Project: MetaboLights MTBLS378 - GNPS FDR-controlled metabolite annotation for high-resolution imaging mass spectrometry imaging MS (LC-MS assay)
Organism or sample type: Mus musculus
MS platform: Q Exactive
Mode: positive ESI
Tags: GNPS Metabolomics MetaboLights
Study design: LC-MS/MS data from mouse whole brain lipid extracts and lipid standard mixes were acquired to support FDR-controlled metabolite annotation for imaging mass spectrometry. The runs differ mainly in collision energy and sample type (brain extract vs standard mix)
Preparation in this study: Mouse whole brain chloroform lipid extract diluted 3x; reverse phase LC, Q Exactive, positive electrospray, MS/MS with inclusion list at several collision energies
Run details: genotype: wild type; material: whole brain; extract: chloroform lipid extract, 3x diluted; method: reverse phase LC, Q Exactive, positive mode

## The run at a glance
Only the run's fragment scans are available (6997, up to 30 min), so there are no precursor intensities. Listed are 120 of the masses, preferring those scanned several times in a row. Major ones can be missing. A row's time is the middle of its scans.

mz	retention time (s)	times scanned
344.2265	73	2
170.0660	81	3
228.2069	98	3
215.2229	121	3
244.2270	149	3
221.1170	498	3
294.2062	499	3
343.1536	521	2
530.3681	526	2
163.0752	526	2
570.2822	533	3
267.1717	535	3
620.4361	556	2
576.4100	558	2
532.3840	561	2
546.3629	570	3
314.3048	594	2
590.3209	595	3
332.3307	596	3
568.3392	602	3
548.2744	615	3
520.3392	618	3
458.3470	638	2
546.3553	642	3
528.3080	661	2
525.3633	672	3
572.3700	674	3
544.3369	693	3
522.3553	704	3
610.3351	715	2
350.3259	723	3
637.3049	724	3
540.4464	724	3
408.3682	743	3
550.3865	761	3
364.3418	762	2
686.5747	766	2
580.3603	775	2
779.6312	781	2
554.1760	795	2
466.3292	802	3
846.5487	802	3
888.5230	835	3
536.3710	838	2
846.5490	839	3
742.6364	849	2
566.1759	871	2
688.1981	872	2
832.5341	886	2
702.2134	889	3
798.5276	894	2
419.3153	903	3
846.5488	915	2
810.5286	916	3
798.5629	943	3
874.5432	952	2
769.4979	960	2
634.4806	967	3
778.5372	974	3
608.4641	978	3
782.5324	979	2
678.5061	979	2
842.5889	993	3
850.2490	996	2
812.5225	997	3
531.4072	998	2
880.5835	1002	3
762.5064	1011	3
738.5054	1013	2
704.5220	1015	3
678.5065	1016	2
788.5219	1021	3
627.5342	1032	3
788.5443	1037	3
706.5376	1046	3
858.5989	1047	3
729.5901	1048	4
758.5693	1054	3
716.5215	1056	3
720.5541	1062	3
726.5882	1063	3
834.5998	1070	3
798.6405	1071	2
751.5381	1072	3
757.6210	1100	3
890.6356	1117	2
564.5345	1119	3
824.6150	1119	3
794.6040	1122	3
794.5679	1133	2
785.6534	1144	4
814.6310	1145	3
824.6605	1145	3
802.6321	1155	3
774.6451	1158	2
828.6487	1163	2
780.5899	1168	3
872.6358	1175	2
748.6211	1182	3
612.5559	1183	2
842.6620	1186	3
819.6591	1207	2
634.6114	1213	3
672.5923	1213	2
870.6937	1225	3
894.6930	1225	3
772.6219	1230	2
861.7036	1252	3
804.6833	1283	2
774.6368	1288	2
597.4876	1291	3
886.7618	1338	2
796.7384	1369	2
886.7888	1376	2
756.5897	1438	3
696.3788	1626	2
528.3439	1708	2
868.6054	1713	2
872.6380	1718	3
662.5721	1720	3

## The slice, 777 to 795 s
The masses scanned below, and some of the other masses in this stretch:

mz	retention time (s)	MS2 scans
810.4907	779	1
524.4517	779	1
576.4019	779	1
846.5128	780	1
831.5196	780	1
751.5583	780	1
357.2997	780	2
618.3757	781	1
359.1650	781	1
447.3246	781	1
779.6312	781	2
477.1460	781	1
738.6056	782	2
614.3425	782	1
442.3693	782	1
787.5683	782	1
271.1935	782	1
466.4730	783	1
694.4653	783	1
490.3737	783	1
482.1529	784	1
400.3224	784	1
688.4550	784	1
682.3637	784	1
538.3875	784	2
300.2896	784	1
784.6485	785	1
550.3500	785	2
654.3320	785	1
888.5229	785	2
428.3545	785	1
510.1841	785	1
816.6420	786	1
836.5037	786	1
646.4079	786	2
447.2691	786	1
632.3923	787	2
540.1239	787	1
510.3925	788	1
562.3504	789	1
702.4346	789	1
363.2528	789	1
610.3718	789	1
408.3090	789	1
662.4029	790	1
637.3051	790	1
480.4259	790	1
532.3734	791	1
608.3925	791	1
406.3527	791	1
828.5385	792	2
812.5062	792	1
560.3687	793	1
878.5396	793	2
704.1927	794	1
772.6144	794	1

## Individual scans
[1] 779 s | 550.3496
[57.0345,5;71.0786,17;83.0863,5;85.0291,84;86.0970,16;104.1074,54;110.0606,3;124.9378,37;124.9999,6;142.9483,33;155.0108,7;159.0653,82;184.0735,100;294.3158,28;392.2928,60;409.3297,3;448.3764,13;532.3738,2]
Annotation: Best ion formula, uncertain: C27H53NO8P+. Class: Glycerophospholipids.
Peak assignments:
- 392.2928 C20H43NO4P+
- 294.3158 C20H40N+
- 159.0653 C7H11O4+
- 155.0108 C3H8O5P+
- 124.9999 C2H6O4P+
- 104.1074 C5H14NO+
- 86.0970 C5H12N+
- 85.0291 C4H5O2+
- 83.0863 C6H11+
- 57.0345 C3H5O+

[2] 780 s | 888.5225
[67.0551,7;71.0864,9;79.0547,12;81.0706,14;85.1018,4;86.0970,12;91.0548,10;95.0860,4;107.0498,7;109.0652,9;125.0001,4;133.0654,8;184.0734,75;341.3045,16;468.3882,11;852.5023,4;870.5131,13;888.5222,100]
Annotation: Low-mass fragments fit 109.0652 C7H9O+, 107.0498 C7H7O+, 95.0860 C7H11+, 91.0548 C7H7+, 86.0970 C5H12N+, 81.0706 C6H9+, 79.0547 C6H7+, 71.0864 C5H11+, 67.0551 C5H7+. Formula: undetermined. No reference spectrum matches.

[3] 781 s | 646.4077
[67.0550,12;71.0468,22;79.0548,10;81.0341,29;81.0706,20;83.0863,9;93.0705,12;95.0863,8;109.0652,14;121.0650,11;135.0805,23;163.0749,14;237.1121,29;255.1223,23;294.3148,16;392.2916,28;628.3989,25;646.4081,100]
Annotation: Mass differences fit H2O to 628.3989. Low-mass fragments fit 121.0650 C8H9O+, 109.0652 C7H9O+, 95.0863 C7H11+, 93.0705 C7H9+, 83.0863 C6H11+, 81.0706 C6H9+, 81.0341 C5H5O+, 79.0548 C6H7+, 67.0550 C5H7+. Formula candidates: C35H56N3O8+, score 0.09. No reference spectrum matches.

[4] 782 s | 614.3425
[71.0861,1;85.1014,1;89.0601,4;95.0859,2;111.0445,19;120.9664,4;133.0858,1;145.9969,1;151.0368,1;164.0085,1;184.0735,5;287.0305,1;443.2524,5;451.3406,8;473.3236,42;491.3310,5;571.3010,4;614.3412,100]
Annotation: Low-mass fragments fit 111.0445 C6H7O2+, 89.0601 C4H9O2+. Formula: undetermined. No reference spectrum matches.

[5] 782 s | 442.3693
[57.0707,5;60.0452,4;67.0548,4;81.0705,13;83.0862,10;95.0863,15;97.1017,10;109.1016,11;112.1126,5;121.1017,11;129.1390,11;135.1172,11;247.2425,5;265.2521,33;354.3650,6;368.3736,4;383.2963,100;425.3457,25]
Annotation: Mass differences fit NH3 to 425.3457, C3H9N to 383.2963. Low-mass fragments fit 135.1172 C10H15+, 129.1390 C7H17N2+, 121.1017 C9H13+, 109.1016 C8H13+, 97.1017 C7H13+, 95.0863 C7H11+, 83.0862 C6H11+, 81.0705 C6H9+. Formula: undetermined. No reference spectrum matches.

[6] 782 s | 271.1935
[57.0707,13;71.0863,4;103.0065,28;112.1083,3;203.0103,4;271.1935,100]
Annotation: C15H28ClN2+; most likely C15H27ClN2 as [M+H]+. No structure assigned.
Candidates for C15H27ClN2 [M+H]+, with the chance of each:
- 2-chloro-1-dodecylimidazole, CCCCCCCCCCCCn1ccnc1Cl (40%)
- other (60%)
Peak assignments:
- 271.1935 C15H28ClN2+ (precursor)
- 103.0065 C3H4ClN2+
- 71.0863 C5H11+
- 57.0707 C4H9+

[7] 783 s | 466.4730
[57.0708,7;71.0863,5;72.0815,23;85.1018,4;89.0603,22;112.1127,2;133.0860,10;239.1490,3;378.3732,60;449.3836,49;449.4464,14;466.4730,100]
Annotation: C29H60N3O+; most likely C29H59N3O as [M+H]+. No structure assigned.

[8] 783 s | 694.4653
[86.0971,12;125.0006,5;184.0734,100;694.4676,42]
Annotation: [M]+ of PC 27:1;O2, C35H69NO10P.
Peak assignments:
- 694.4676 C35H69NO10P+ (precursor)
- 125.0006 C2H6O4P+
- 86.0971 C5H12N+

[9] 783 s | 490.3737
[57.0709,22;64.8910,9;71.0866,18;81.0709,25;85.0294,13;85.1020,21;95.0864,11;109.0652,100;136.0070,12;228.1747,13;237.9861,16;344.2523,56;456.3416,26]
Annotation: Low-mass fragments fit 109.0652 C7H9O+, 95.0864 C7H11+, 85.1020 C6H13+, 85.0294 C4H5O2+, 81.0709 C6H9+. Formula candidates: C26H52NO7+, score 0.48. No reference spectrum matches.

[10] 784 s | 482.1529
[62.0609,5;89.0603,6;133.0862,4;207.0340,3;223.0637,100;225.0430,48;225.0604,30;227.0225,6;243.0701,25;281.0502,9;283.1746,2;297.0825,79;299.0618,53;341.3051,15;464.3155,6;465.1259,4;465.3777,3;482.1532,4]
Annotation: Likely siloxane background ion.

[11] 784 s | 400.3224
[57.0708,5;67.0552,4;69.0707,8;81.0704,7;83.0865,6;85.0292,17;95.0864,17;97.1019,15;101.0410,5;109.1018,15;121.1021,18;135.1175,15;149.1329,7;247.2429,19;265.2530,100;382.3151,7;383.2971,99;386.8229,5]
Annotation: Mass differences fit NH3 to 383.2971. Formula candidates: C26H42NO2+, score 0.88. Top candidate: [M+H]+ of C26H41NO2. Assuming C26H42NO2+: fragment formulas: 383.2971 C26H39O2+, 265.2530 C18H33O+, 247.2429 C18H31+, 149.1329 C11H17+, 135.1175 C10H15+, 121.1021 C9H13+, 109.1018 C8H13+, 97.1019 C7H13+, 95.0864 C7H11+, 85.0292 C4H5O2+, 83.0865 C6H11+, 81.0704 C6H9+, 69.0707 C5H9+, 67.0552 C5H7+, 57.0708 C4H9+. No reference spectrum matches.

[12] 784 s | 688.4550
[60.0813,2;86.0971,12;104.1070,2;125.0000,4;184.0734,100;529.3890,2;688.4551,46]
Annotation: Best ion formula, uncertain: C36H67NO9P+. Class: Glycerophospholipids.
Peak assignments:
- 688.4551 C36H67NO9P+ (precursor)
- 125.0000 C2H6O4P+
- 86.0971 C5H12N+

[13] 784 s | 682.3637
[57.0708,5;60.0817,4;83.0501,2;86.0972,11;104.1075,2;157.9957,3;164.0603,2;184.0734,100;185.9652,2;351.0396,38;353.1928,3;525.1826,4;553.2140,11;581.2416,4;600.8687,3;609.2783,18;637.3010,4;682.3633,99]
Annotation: Low-mass fragments fit 86.0972 C5H12N+, 57.0708 C4H9+. Formula: undetermined. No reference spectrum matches.

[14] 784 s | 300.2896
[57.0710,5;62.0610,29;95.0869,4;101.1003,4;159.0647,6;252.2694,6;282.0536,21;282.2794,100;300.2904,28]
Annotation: Composition C18H38NO2+; not identified further.
Candidates for C18H37NO2 [M+H]+, with the chance of each:
- 3-dehydro-sphinganine, CCCCCCCCCCCCCCCC(=O)C(N)CO (17%)
- CCCCCCCCCCCC(O)CC(=O)NCC(C)C (in silico) (7%)
- other (76%)
Peak assignments:
- 300.2904 C18H38NO2+ (precursor)
- 282.2794 C18H36NO+ (H2O lost)
- 252.2694 C17H34N+ (CH4O2 lost)
- 95.0869 C7H11+
- 62.0610 C2H8NO+
- 57.0710 C4H9+

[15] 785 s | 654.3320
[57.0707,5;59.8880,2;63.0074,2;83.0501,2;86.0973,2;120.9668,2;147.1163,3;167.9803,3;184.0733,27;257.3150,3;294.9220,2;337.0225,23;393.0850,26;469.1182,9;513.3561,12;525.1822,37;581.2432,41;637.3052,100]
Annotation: Best ion formula, uncertain: C33H54NO8P2+.
Peak assignments:
- 637.3052 C33H51O8P2+ (NH3 lost)
- 581.2432 C29H43O8P2+ (C4H11N lost)
- 525.1822 C25H35O8P2+
- 469.1182 C21H27O8P2+
- 57.0707 C4H9+

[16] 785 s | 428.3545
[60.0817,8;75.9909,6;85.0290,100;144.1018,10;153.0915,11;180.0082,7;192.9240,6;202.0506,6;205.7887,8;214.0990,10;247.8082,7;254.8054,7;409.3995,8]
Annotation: Low-mass fragments fit 85.0290 C4H5O2+, 60.0817 C3H10N+. Commonly read as 85.0290 (the acylcarnitine marker), though other structures fit. Formula: undetermined. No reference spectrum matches.

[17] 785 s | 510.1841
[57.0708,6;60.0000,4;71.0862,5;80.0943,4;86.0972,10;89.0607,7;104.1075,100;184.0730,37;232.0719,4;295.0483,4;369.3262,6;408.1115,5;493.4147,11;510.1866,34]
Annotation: Low-mass fragments fit 104.1075 C5H14NO+, 89.0607 C4H9O2+, 86.0972 C5H12N+, 57.0708 C4H9+. Commonly read as 104.1075 (choline), though other structures fit. Formula candidates: C24H29N3NaO8+, score 0.13. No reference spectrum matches.

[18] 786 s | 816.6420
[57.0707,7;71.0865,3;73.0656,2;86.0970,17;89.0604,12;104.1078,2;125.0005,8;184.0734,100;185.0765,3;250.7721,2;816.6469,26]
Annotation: Low-mass fragments fit 89.0604 C4H9O2+, 86.0970 C5H12N+, 57.0707 C4H9+. Formula: undetermined. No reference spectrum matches.

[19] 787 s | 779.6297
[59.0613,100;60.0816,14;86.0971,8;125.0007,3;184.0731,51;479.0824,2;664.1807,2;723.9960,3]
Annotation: Low-mass fragments fit 86.0971 C5H12N+, 60.0816 C3H10N+, 59.0613 C2H7N2+. Formula: undetermined. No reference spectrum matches.

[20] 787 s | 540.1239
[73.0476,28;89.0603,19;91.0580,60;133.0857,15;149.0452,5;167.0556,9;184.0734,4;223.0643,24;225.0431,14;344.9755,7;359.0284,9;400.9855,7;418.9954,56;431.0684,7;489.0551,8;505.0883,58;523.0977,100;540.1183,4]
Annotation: Mass differences fit H2O + NH3 to 505.0883. Low-mass fragments fit 149.0452 C5H9O5+, 89.0603 C4H9O2+. Commonly read as 89.0603 (polyethylene glycol unit), though other structures fit. Formula: undetermined. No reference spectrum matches.

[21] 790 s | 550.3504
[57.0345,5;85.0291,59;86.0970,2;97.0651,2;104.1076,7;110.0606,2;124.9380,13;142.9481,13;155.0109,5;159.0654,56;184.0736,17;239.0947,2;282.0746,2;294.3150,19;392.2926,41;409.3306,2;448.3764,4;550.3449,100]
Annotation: Low-mass fragments fit 104.1076 C5H14NO+, 85.0291 C4H5O2+. Formula candidates: C27H53NO8P+, score 0.45. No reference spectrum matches.

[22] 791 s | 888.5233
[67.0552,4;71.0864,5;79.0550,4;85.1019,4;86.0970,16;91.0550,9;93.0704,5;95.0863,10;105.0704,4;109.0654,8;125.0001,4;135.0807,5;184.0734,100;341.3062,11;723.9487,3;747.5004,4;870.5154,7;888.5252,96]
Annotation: Low-mass fragments fit 109.0654 C7H9O+, 95.0863 C7H11+, 91.0550 C7H7+, 86.0970 C5H12N+. Formula: undetermined. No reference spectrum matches.

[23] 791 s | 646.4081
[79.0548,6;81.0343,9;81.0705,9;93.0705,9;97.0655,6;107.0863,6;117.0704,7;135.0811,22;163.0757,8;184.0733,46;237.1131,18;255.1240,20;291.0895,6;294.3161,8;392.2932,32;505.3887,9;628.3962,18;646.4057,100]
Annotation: Formula candidates: C33H61NO9P+, score 0.61; C40H56NO6+, score 0.31. Top candidate: [M+H]+ of C33H60NO9P. Assuming C33H61NO9P+: fragment formulas: 505.3887 C31H53O5+, 392.2932 C20H43NO4P+, 294.3161 C20H40N+, 255.1240 C13H19O5+, 237.1131 C13H17O4+, 163.0757 C10H11O2+, 135.0811 C9H11O+, 117.0704 C9H9+, 107.0863 C8H11+, 97.0655 C6H9O+, 93.0705 C7H9+, 81.0705 C6H9+, 81.0343 C5H5O+, 79.0548 C6H7+. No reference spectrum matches.

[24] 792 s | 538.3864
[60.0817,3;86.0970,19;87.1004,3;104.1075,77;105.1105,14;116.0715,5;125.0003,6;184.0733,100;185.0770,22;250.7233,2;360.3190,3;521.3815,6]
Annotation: Level 3: LPC 19:0 | C27H56NO7P | [M+H]+.
Peak assignments:
- 125.0003 C2H6O4P+
- 116.0715 C5H10NO2+
- 104.1075 C5H14NO+
- 86.0970 C5H12N+

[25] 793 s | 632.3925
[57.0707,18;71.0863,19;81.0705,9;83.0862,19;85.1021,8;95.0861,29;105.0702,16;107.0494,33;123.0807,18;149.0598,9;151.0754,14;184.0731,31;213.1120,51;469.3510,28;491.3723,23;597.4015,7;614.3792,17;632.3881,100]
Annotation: Low-mass fragments fit 123.0807 C8H11O+, 107.0494 C7H7O+, 105.0702 C8H9+, 95.0861 C7H11+, 85.1021 C6H13+, 83.0862 C6H11+, 81.0705 C6H9+, 71.0863 C5H11+, 57.0707 C4H9+. Formula candidates: C34H54N3O8+, score 0.08. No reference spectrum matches.

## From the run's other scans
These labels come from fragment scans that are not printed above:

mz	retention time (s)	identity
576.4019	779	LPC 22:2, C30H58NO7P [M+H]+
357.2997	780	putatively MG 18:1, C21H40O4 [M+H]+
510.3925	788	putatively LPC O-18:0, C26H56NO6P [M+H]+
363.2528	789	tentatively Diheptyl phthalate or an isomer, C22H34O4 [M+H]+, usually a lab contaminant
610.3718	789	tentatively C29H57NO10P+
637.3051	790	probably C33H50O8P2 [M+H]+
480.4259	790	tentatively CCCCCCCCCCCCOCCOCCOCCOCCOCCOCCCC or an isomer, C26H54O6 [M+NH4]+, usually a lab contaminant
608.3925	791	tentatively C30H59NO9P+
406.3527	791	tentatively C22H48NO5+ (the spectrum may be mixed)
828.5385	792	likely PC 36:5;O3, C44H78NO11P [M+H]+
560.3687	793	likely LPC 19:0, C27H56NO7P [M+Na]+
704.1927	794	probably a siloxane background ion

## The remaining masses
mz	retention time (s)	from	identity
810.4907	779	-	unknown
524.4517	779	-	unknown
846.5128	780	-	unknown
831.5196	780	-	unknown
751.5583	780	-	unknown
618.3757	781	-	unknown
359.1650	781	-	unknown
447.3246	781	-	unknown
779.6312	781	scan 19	unknown
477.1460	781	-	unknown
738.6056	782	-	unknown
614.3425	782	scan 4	unknown
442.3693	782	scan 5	unknown
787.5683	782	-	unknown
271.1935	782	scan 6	probably C15H27ClN2 [M+H]+
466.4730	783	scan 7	probably C29H59N3O [M+H]+
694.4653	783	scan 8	PC 27:1;O2, C35H69NO10P [M]+
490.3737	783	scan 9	unknown
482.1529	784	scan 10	probably a siloxane background ion
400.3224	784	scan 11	unknown
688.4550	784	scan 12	tentatively C36H67NO9P+
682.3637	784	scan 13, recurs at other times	unknown (perhaps background, or a peak's tail)
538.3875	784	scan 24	LPC 19:0, C27H56NO7P [M+H]+
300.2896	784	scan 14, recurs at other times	C18H38NO2+ (perhaps background, or a peak's tail)
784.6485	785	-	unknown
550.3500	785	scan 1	tentatively C27H53NO8P+
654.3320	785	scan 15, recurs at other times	tentatively C33H54NO8P2+ (perhaps background, or a peak's tail)
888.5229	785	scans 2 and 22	unknown
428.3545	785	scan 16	unknown
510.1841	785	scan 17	unknown
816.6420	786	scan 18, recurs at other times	unknown (perhaps background, or a peak's tail)
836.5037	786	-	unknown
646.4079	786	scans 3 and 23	unknown
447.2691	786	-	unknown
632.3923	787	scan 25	unknown
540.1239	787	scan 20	unknown
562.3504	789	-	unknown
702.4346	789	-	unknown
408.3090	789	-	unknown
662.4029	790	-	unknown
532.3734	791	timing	probably [M+Na]+ of the molecule that gives 510.3925 (putatively LPC O-18:0)
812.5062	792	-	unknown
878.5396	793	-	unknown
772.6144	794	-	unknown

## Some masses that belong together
- At 788 s, 2 masses probably come from one molecule, putatively LPC O-18:0 (C26H56NO6P): 510.3925 [M+H]+ and 532.3734 [M+Na]+.